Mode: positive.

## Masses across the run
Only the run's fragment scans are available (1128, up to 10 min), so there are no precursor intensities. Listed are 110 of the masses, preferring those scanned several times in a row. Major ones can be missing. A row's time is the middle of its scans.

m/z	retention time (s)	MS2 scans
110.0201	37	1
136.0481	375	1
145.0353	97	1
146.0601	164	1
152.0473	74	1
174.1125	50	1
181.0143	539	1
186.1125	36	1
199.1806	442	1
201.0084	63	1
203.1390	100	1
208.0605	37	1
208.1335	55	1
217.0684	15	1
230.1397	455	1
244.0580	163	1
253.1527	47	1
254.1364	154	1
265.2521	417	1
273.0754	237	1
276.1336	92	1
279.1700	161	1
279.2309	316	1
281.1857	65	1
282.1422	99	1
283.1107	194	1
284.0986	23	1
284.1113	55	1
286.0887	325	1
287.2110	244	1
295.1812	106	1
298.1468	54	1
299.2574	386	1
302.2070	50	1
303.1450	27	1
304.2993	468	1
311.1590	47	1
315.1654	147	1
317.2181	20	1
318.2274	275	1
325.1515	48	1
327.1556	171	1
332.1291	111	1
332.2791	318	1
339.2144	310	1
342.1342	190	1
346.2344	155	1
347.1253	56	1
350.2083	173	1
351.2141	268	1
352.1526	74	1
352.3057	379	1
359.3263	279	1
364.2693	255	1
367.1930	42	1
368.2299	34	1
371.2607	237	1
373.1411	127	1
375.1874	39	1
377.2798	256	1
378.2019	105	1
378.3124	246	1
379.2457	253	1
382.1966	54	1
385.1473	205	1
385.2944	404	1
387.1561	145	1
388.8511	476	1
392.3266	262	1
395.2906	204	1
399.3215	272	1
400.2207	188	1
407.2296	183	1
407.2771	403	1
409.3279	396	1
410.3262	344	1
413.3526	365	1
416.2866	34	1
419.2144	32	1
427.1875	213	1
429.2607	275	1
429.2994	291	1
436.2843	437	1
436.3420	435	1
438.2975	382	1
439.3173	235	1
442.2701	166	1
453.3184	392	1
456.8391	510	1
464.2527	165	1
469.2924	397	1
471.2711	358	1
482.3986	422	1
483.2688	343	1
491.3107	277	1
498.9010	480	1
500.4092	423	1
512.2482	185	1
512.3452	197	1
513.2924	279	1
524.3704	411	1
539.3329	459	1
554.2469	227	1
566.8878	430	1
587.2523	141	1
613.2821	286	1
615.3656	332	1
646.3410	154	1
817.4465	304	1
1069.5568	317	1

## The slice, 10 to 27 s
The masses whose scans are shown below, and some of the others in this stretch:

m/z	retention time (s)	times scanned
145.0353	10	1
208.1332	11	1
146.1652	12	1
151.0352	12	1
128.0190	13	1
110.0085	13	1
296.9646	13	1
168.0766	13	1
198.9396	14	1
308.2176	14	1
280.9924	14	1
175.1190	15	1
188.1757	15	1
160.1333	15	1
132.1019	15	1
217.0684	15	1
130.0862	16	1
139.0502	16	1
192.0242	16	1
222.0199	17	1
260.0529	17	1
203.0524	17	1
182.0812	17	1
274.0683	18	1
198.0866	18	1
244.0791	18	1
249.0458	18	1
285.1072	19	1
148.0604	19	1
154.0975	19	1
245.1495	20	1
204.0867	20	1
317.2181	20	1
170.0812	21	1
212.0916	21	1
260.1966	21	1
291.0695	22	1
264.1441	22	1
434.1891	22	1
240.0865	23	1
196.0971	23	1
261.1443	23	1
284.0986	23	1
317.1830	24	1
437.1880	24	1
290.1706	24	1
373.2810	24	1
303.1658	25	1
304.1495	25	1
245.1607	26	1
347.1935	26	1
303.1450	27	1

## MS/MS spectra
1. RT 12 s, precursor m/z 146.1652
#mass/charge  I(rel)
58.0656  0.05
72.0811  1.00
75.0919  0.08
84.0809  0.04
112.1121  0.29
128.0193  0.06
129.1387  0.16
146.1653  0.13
Level 2: spermidine | C7H19N3 | [M+H]+ | NCCCCNCCCN.
Peak formulas, by exact mass: 58.0656: C3H8N+ (C4H12N2 lost) | 72.0811: C4H10N+ from *CCCCN | 75.0919: C3H11N2+ (C4H9N lost) | 129.1387: C7H17N2+ (NH3 lost) | 146.1653: precursor

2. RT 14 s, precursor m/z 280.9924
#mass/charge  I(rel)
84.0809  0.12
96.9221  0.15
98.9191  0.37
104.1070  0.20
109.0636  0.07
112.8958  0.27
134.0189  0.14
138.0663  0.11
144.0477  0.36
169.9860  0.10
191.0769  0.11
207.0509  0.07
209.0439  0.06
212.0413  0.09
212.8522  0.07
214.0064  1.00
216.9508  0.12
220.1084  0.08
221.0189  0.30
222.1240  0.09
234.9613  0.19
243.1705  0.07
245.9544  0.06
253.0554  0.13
No confident match or formula.

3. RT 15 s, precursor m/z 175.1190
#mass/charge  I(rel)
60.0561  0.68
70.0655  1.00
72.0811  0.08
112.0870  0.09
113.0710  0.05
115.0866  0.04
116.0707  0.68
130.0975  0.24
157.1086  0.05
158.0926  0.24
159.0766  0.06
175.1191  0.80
Level 2: Arginine | C6H14N4O2 | [M+H]+ | O=C(O)C(N)CCCNC(=N)N.
Peak formulas, by exact mass: 70.0655: C4H8N+ | 72.0811: C4H10N+ | 112.0870: C5H10N3+ (CH5NO2 lost) | 113.0710: C5H9N2O+ (CH6N2O lost) | 115.0866: C5H11N2O+ (CH4N2O lost) | 116.0707: C5H10NO2+ from *CCCC(N)C(=O)O | 130.0975: C5H12N3O+ (CH3NO lost) | 157.1086: C6H13N4O+ (H2O lost) | 158.0926: C6H12N3O2+ (NH3 lost) | 175.1191: precursor

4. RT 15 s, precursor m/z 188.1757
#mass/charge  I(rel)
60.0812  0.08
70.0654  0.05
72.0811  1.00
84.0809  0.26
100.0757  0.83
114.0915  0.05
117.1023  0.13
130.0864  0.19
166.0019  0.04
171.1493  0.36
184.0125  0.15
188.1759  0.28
[M+H]+, C9H21N3O, CC(=O)NCCCNCCCCN, N1-Acetylspermidine [level 2].
Peak formulas, by exact mass: 60.0812: C3H10N+ | 70.0654: C4H8N+ | 72.0811: C4H10N+ from *CCCCN | 84.0809: C5H10N+ | 100.0757: C5H10NO+ from *CCCNC(C)=O | 114.0915: C6H12NO+ (C3H10N2 lost) | 117.1023: C5H13N2O+ from *NCCCNC(C)=O | 171.1493: C9H19N2O+ (NH3 lost) | 188.1759: precursor

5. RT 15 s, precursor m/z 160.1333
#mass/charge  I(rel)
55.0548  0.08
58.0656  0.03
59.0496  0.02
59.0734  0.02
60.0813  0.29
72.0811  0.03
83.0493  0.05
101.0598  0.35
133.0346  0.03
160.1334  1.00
Composition C8H18NO2+; not identified further. Confidence 1.00.
Peak formulas, by exact mass: 55.0548: C4H7+ | 58.0656: C3H8N+ | 59.0496: C3H7O+ | 60.0813: C3H10N+ | 72.0811: C4H10N+ (C4H8O2 lost) | 83.0493: C5H7O+ | 101.0598: C5H9O2+ (C3H9N lost) | 160.1334: precursor

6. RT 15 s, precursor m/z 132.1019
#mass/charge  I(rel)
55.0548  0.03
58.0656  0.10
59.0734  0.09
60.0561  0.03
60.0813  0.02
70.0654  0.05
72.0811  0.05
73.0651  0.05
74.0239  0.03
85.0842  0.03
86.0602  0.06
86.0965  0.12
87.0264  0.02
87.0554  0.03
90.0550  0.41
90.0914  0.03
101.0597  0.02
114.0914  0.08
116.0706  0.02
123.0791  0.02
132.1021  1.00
C6H14NO2+; most likely C6H13NO2 as [M+H]+. No structure assigned. Confidence 0.81.
Peak formulas, by exact mass: 55.0548: C4H7+ (C2H7NO2 lost) | 58.0656: C3H8N+ (C3H6O2 lost) | 60.0813: C3H10N+ (C3H4O2 lost) | 70.0654: C4H8N+ (C2H6O2 lost) | 72.0811: C4H10N+ (C2H4O2 lost) | 73.0651: C4H9O+ (C2H5NO lost) | 74.0239: C2H4NO2+ (C4H10 lost) | 86.0602: C4H8NO+ (C2H6O lost) | 86.0965: C5H12N+ (CH2O2 lost) | 90.0550: C3H8NO2+ (C3H6 lost) | 90.0914: C4H12NO+ (C2H2O lost) | 101.0597: C5H9O2+ (CH5N lost) | 114.0914: C6H12NO+ (H2O lost) | 116.0706: C5H10NO2+ (CH4 lost) | 132.1021: precursor

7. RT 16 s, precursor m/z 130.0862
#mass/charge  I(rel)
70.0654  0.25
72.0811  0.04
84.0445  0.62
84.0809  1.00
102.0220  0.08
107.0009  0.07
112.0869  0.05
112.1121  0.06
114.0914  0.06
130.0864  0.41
C6H12NO2+; most likely C6H11NO2 as [M+H]+. No structure assigned. Confidence 0.96. Likely class: Carboxylic acids and derivatives.
Peak formulas, by exact mass: 70.0654: C4H8N+ (C2H4O2 lost) | 72.0811: C4H10N+ (C2H2O2 lost) | 84.0445: C4H6NO+ (C2H6O lost) | 84.0809: C5H10N+ (CH2O2 lost) | 130.0864: precursor
Chance of each structure for C6H11NO2 [M+H]+: Pipecolic acid, O=C(O)C1CCCCN1, p=0.34 | none of these, p=0.66

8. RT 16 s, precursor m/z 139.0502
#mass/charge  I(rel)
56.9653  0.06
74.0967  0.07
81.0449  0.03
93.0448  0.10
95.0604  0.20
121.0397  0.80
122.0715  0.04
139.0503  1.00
Level 2: Urocanic acid | C6H6N2O2 | [M+H]+ | n1c[nH]cc1C=CC(=O)O.
Peak formulas, by exact mass: 93.0448: C5H5N2+ (CH2O2 lost) | 95.0604: C5H7N2+ (CO2 lost) | 121.0397: C6H5N2O+ (H2O lost) | 139.0503: precursor

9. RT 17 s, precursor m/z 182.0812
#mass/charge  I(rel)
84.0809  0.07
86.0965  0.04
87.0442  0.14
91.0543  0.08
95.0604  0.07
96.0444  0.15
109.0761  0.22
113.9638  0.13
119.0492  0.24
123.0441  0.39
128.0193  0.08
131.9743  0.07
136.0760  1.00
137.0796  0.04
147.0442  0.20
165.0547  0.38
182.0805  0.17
[M+H]+ of C9H11NO3. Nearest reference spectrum Tyrosine, NC(Cc1ccc(O)cc1)C(=O)O; the fit is partial, so an isomer is as likely.
Peak formulas, by exact mass: 91.0543: C7H7+ (C2H5NO3 lost) | 119.0492: C8H7O+ (CH5NO2 lost) | 123.0441: C7H7O2+ (C2H5NO lost) | 136.0760: C8H10NO+ (CH2O2 lost) | 147.0442: C9H7O2+ (H2O + NH3 lost) | 165.0547: C9H9O3+ (NH3 lost) | 182.0805: precursor

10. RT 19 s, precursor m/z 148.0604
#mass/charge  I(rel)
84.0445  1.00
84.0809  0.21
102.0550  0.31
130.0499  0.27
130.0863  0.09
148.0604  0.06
glutamic acid, C5H9NO4, [M+H]+, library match (level 2). SMILES NC(CCC(=O)O)C(=O)O.
Peak formulas, by exact mass: 84.0445: C4H6NO+ (CH2O2 + H2O lost) | 102.0550: C4H8NO2+ (CH2O2 lost) | 130.0499: C5H8NO3+ (H2O lost) | 148.0604: precursor

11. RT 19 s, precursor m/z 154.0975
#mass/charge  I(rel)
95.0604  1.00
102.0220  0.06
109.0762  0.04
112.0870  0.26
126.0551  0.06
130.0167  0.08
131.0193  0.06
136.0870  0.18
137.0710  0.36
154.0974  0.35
Level 3: C7H11N3O | [M+H]+ | N-Acetylhistamine or isomer | CC(=O)NCCc1c[nH]cn1.
Peak formulas, by exact mass: 95.0604: C5H7N2+ (C2H5NO lost) | 109.0762: C6H9N2+ (CH3NO lost) | 112.0870: C5H10N3+ (C2H2O lost) | 136.0870: C7H10N3+ (H2O lost) | 137.0710: C7H9N2O+ (NH3 lost) | 154.0974: precursor

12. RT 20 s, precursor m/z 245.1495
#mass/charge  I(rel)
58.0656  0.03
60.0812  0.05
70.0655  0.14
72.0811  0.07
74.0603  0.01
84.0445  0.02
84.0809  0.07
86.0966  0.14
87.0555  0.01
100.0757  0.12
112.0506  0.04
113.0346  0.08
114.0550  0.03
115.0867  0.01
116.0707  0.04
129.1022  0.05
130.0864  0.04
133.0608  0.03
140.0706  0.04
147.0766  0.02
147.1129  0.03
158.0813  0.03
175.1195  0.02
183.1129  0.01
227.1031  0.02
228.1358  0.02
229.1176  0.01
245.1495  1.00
Composition C11H21N2O4+; not identified further. Confidence 0.98.
Peak formulas, by exact mass: 58.0656: C3H8N+ | 60.0812: C3H10N+ | 70.0655: C4H8N+ | 72.0811: C4H10N+ | 74.0603: C3H8NO+ | 84.0445: C4H6NO+ | 84.0809: C5H10N+ | 86.0966: C5H12N+ | 87.0555: C3H7N2O+ | 100.0757: C5H10NO+ | 113.0346: C4H5N2O2+ | 114.0550: C5H8NO2+ | 115.0867: C5H11N2O+ | 116.0707: C5H10NO2+ | 129.1022: C6H13N2O+ | 130.0864: C6H12NO2+ | 133.0608: C4H9N2O3+ | 140.0706: C7H10NO2+ | 147.0766: C5H11N2O3+ (C6H10O lost) | 147.1129: C6H15N2O2+ (C5H6O2 lost) | 158.0813: C7H12NO3+ (C4H9NO lost) | 183.1129: C9H15N2O2+ (C2H6O2 lost) | 229.1176: C10H17N2O4+ (CH4 lost) | 245.1495: precursor

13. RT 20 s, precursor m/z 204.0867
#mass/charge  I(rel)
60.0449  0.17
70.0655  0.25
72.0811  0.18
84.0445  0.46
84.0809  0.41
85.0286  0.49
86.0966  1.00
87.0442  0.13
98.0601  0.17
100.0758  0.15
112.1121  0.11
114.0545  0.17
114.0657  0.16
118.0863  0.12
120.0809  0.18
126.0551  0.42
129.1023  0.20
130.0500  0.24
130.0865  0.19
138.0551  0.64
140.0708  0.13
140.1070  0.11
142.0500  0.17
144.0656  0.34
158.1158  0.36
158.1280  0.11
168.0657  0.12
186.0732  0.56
Composition C8H14NO5+; not identified further. Confidence 1.00.
Peak formulas, by exact mass: 60.0449: C2H6NO+ | 70.0655: C4H8N+ | 72.0811: C4H10N+ | 84.0445: C4H6NO+ | 84.0809: C5H10N+ | 85.0286: C4H5O2+ | 86.0966: C5H12N+ | 87.0442: C4H7O2+ | 98.0601: C5H8NO+ | 100.0758: C5H10NO+ | 114.0545: C5H8NO2+ (C3H6O3 lost) | 118.0863: C5H12NO2+ (C3H2O3 lost) | 126.0551: C6H8NO2+ (C2H6O3 lost) | 130.0500: C5H8NO3+ (C3H6O2 lost) | 130.0865: C6H12NO2+ (C2H2O3 lost) | 138.0551: C7H8NO2+ | 140.0708: C7H10NO2+ (CH2O2 + H2O lost) | 142.0500: C6H8NO3+ (C2H6O2 lost) | 144.0656: C6H10NO3+ (C2H4O2 lost) | 168.0657: C8H10NO3+ (2 H2O lost)
Chance of each structure: N-acetylglucosamine, CC(=O)NC1C(O)OC(CO)C(O)C1O as [M+H-H2O]+, p=0.11 | 2-(propanoylamino)pentanedioic acid, CCC(=O)NC(CCC(=O)O)C(=O)O as [M+H]+, p=0.05 | none of these, p=0.84

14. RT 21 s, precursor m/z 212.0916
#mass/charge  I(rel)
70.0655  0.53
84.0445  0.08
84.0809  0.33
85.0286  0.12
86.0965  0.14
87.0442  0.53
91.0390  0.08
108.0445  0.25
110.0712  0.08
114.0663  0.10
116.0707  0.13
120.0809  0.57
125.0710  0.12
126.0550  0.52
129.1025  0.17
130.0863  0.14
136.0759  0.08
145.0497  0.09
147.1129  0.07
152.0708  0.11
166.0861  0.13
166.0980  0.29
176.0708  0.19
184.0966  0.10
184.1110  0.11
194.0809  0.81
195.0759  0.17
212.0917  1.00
C10H14NO4+; most likely C10H13NO4 as [M+H]+. No structure assigned. Confidence 0.77.
Peak formulas, by exact mass: 70.0655: C4H8N+ | 84.0445: C4H6NO+ | 84.0809: C5H10N+ | 85.0286: C4H5O2+ | 87.0442: C4H7O2+ | 91.0390: C3H7O3+ | 108.0445: C6H6NO+ | 116.0707: C5H10NO2+ (C5H4O2 lost) | 120.0809: C8H10N+ (C2H4O4 lost) | 126.0550: C6H8NO2+ (C4H6O2 lost) | 130.0863: C6H12NO2+ (C4H2O2 lost) | 136.0759: C8H10NO+ (C2H4O3 lost) | 145.0497: C6H9O4+ (C4H5N lost) | 152.0708: C8H10NO2+ (C2H4O2 lost) | 166.0861: C9H12NO2+ (CH2O2 lost) | 176.0708: C10H10NO2+ (2 H2O lost) | 184.0966: C9H14NO3+ (CO lost) | 194.0809: C10H12NO3+ (H2O lost) | 212.0917: precursor

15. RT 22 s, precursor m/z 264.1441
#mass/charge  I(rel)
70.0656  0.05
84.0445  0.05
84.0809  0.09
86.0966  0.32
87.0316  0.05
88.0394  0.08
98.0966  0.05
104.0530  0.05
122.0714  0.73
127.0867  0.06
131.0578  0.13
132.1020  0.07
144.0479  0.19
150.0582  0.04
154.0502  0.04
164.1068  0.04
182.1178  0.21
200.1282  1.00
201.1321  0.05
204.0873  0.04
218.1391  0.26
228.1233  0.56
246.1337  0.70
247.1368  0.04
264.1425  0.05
C11H22NO6+; most likely C11H21NO6 as [M+H]+. No structure assigned. Confidence 0.97. Likely class: Carboxylic acids and derivatives.
Peak formulas, by exact mass: 70.0656: C4H8N+ | 84.0445: C4H6NO+ | 84.0809: C5H10N+ | 86.0966: C5H12N+ | 88.0394: C3H6NO2+ | 98.0966: C6H12N+ | 132.1020: C6H14NO2+ | 164.1068: C10H14NO+ | 182.1178: C10H16NO2+ | 200.1282: C10H18NO3+ (CH2O2 + H2O lost) | 204.0873: C8H14NO5+ (C3H8O lost) | 218.1391: C10H20NO4+ (CH2O2 lost) | 228.1233: C11H18NO4+ (2 H2O lost) | 246.1337: C11H20NO5+ (H2O lost) | 264.1425: precursor
Chance of each structure for C11H21NO6 [M+H]+: CC(C)CC(NCC(=O)C(O)C(O)CO)C(=O)O, p=0.19 | CC(C)CC(NCC1(O)OCC(O)C1O)C(=O)O (in silico), p=0.06 | none of these, p=0.75

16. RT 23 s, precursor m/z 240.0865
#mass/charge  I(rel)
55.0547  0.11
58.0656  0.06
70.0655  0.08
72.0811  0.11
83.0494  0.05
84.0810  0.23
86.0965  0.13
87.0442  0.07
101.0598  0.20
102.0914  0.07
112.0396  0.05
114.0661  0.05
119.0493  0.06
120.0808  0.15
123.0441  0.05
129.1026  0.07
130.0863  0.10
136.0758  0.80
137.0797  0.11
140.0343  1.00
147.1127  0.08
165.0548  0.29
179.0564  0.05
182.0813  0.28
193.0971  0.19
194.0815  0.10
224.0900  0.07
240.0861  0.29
C11H14NO5+; most likely C11H13NO5 as [M+H]+. No structure assigned. Confidence 0.97.
Peak formulas, by exact mass: 55.0547: C4H7+ | 58.0656: C3H8N+ | 70.0655: C4H8N+ | 72.0811: C4H10N+ | 83.0494: C5H7O+ | 84.0810: C5H10N+ | 87.0442: C4H7O2+ | 101.0598: C5H9O2+ | 112.0396: C5H6NO2+ | 119.0493: C8H7O+ | 120.0808: C8H10N+ | 123.0441: C7H7O2+ | 136.0758: C8H10NO+ | 140.0343: C6H6NO3+ | 165.0548: C9H9O3+ (C2H5NO2 lost) | 182.0813: C9H12NO3+ (C2H2O2 lost) | 194.0815: C10H12NO3+ (CH2O2 lost) | 240.0861: precursor

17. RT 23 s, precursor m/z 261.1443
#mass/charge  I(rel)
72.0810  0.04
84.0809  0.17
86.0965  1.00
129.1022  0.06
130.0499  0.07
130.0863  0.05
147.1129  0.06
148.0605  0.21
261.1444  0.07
Putatively Leu-Glu (C11H20N2O5, [M+H]+): C(C)(C)CC(N)C(=O)NC(CCC(=O)O)C(=O)O Regioisomers cannot be ruled out by MS2.
Peak formulas, by exact mass: 72.0810: C4H10N+ | 84.0809: C5H10N+ | 86.0965: C5H12N+ | 129.1022: C6H13N2O+ | 130.0499: C5H8NO3+ | 130.0863: C6H12NO2+ | 147.1129: C6H15N2O2+ | 148.0605: C5H10NO4+ | 261.1444: precursor

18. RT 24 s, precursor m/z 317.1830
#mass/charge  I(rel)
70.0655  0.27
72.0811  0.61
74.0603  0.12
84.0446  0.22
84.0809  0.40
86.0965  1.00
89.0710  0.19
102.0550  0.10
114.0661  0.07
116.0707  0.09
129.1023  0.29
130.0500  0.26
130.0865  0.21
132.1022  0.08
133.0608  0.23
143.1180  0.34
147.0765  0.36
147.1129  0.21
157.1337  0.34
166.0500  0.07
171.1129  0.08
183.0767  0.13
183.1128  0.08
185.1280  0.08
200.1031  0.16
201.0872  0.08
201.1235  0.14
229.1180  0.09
C13H25N4O5+; most likely C13H24N4O5 as [M+H]+. No structure assigned. Confidence 0.97.
Peak formulas, by exact mass: 70.0655: C4H8N+ | 72.0811: C4H10N+ | 74.0603: C3H8NO+ | 84.0446: C4H6NO+ | 84.0809: C5H10N+ | 86.0965: C5H12N+ | 89.0710: C3H9N2O+ | 102.0550: C4H8NO2+ | 114.0661: C4H8N3O+ | 116.0707: C5H10NO2+ | 129.1023: C6H13N2O+ | 130.0500: C5H8NO3+ | 130.0865: C6H12NO2+ | 132.1022: C6H14NO2+ | 133.0608: C4H9N2O3+ | 143.1180: C7H15N2O+ | 147.0765: C5H11N2O3+ | 147.1129: C6H15N2O2+ | 157.1337: C8H17N2O+ | 166.0500: C8H8NO3+ | 171.1129: C8H15N2O2+ | 183.0767: C8H11N2O3+ | 183.1128: C9H15N2O2+ | 185.1280: C9H17N2O2+ | 200.1031: C8H14N3O3+ | 201.0872: C8H13N2O4+ | 201.1235: C9H17N2O3+ | 229.1180: C10H17N2O4+ (C3H8N2O lost)

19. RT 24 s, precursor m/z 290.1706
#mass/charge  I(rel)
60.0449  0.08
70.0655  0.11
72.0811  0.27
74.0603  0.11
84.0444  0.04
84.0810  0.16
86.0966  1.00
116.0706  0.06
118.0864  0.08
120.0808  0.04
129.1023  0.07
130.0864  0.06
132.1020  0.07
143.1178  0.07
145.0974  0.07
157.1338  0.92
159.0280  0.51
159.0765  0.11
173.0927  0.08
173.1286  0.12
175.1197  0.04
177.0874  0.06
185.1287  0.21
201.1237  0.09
C12H24N3O5+; most likely C12H23N3O5 as [M+H]+. No structure assigned. Confidence 0.97.
Peak formulas, by exact mass: 60.0449: C2H6NO+ | 70.0655: C4H8N+ | 72.0811: C4H10N+ | 74.0603: C3H8NO+ | 84.0444: C4H6NO+ | 84.0810: C5H10N+ | 86.0966: C5H12N+ | 116.0706: C5H10NO2+ | 118.0864: C5H12NO2+ | 120.0808: C8H10N+ | 129.1023: C6H13N2O+ | 130.0864: C6H12NO2+ | 132.1020: C6H14NO2+ | 143.1178: C7H15N2O+ | 145.0974: C6H13N2O2+ | 157.1338: C8H17N2O+ | 159.0765: C6H11N2O3+ | 173.0927: C7H13N2O3+ | 173.1286: C8H17N2O2+ | 177.0874: C6H13N2O4+ | 185.1287: C9H17N2O2+ | 201.1237: C9H17N2O3+ (C3H7NO2 lost)
Chance of each structure for C12H23N3O5 [M+H]+: Leu-Ala-Ser, CC(C)CC(N)C(=O)NC(C)C(=O)NC(CO)C(=O)O, p=0.15 | none of these, p=0.85

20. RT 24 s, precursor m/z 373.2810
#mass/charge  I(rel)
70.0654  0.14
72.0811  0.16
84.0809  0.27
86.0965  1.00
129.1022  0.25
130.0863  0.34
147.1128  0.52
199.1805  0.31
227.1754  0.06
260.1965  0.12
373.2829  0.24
C18H36N4O4, seen as [M+H]+. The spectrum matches isoleucylisoleucyllysine, CCC(C)C(N)C(=O)NC(C(=O)NC(CCCCN)C(=O)O)C(C)CC (MSI level 2). Stereochemistry is not determined.
Peak formulas, by exact mass: 70.0654: C4H8N+ | 72.0811: C4H10N+ | 84.0809: C5H10N+ | 86.0965: C5H12N+ | 129.1022: C6H13N2O+ | 130.0863: C6H12NO2+ | 147.1128: C6H15N2O2+ | 199.1805: C11H23N2O+ | 227.1754: C12H23N2O2+ | 260.1965: C12H26N3O3+ | 373.2829: precursor

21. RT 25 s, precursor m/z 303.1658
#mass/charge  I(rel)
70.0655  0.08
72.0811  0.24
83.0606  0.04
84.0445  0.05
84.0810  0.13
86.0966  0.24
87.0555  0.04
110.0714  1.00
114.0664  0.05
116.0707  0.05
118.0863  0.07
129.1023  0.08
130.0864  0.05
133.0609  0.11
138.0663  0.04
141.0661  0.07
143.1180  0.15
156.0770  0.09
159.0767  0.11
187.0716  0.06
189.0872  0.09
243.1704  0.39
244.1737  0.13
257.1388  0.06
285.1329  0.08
C12H23N4O5+; most likely C12H22N4O5 as [M+H]+. No structure assigned. Confidence 0.94.
Peak formulas, by exact mass: 70.0655: C4H8N+ | 72.0811: C4H10N+ | 83.0606: C4H7N2+ | 84.0445: C4H6NO+ | 84.0810: C5H10N+ | 86.0966: C5H12N+ | 87.0555: C3H7N2O+ | 110.0714: C5H8N3+ | 114.0664: C4H8N3O+ | 116.0707: C5H10NO2+ | 118.0863: C5H12NO2+ | 129.1023: C6H13N2O+ | 130.0864: C6H12NO2+ | 133.0609: C4H9N2O3+ | 138.0663: C6H8N3O+ | 141.0661: C6H9N2O2+ | 143.1180: C7H15N2O+ | 156.0770: C6H10N3O2+ | 159.0767: C6H11N2O3+ | 187.0716: C7H11N2O4+ | 189.0872: C7H13N2O4+

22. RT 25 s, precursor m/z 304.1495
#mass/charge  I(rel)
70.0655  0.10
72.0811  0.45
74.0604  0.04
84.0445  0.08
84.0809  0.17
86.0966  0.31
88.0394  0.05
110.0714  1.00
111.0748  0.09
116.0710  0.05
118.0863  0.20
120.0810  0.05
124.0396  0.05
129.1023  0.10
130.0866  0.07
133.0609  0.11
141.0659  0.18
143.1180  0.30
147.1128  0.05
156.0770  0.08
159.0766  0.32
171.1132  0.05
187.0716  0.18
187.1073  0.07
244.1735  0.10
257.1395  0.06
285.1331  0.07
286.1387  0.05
C12H22N3O6+; most likely C12H21N3O6 as [M+H]+. No structure assigned. Confidence 0.99.
Peak formulas, by exact mass: 70.0655: C4H8N+ | 72.0811: C4H10N+ | 74.0604: C3H8NO+ | 84.0445: C4H6NO+ | 84.0809: C5H10N+ | 86.0966: C5H12N+ | 88.0394: C3H6NO2+ | 110.0714: C5H8N3+ | 116.0710: C5H10NO2+ | 118.0863: C5H12NO2+ | 120.0810: C8H10N+ | 124.0396: C6H6NO2+ | 129.1023: C6H13N2O+ | 130.0866: C6H12NO2+ | 133.0609: C4H9N2O3+ | 141.0659: C6H9N2O2+ | 143.1180: C7H15N2O+ | 147.1128: C6H15N2O2+ | 156.0770: C6H10N3O2+ | 159.0766: C6H11N2O3+ | 171.1132: C8H15N2O2+ | 187.0716: C7H11N2O4+ | 187.1073: C8H15N2O3+ | 286.1387: C12H20N3O5+ (H2O lost)

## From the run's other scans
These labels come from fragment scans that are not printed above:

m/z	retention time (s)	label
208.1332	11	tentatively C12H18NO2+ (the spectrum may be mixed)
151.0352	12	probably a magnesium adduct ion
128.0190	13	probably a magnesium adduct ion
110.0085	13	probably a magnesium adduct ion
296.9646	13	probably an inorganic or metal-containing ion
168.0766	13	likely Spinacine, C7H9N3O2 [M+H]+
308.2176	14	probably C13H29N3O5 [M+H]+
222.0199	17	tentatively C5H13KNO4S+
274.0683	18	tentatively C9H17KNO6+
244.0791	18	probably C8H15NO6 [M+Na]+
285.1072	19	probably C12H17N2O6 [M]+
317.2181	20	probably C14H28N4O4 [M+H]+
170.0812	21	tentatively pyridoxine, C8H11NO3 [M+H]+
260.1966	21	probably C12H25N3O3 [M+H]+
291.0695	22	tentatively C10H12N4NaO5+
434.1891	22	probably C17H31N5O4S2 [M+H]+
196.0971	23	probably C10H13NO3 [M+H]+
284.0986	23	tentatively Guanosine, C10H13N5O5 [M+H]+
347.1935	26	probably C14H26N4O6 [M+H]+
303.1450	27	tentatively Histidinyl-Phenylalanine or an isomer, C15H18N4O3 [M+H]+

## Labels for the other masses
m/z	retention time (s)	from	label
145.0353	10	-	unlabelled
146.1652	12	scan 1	putatively spermidine, C7H19N3 [M+H]+
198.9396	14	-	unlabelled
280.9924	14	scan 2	unlabelled
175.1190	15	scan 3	putatively Arginine, C6H14N4O2 [M+H]+
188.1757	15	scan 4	putatively N1-Acetylspermidine, C9H21N3O [M+H]+
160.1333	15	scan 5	C8H18NO2+
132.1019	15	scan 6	probably C6H13NO2 [M+H]+
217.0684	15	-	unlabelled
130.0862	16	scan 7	probably C6H11NO2 [M+H]+
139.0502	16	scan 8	putatively Urocanic acid, C6H6N2O2 [M+H]+
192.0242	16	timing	probably [M+2Na-H]+ of the molecule that gives 148.0604 (putatively glutamic acid)
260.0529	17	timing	probably [M+K]+ of the molecule that gives 244.0791 (C8H15NO6)
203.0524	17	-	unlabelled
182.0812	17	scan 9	tentatively Tyrosine or an isomer, C9H11NO3 [M+H]+
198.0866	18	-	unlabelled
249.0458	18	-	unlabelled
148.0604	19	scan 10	putatively glutamic acid, C5H9NO4 [M+H]+
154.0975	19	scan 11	tentatively N-Acetylhistamine or an isomer, C7H11N3O [M+H]+
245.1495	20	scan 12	C11H21N2O4+
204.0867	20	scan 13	C8H14NO5+
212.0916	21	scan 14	probably C10H13NO4 [M+H]+
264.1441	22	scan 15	probably C11H21NO6 [M+H]+
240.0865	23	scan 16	probably C11H13NO5 [M+H]+
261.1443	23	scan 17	putatively Leu-Glu or an isomer, C11H20N2O5 [M+H]+
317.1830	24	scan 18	probably C13H24N4O5 [M+H]+
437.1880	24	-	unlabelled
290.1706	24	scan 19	probably C12H23N3O5 [M+H]+
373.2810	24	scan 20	putatively isoleucylisoleucyllysine or an isomer, C18H36N4O4 [M+H]+
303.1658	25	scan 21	probably C12H22N4O5 [M+H]+
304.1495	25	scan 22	probably C12H21N3O6 [M+H]+
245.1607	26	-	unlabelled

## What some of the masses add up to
- At 18 s, 2 masses probably come from one molecule, C8H15NO6: 244.0791 [M+Na]+ and 260.0529 [M+K]+.
- At 19 s, 2 masses probably come from one molecule, putatively glutamic acid (C5H9NO4): 148.0604 [M+H]+ and 192.0242 [M+2Na-H]+.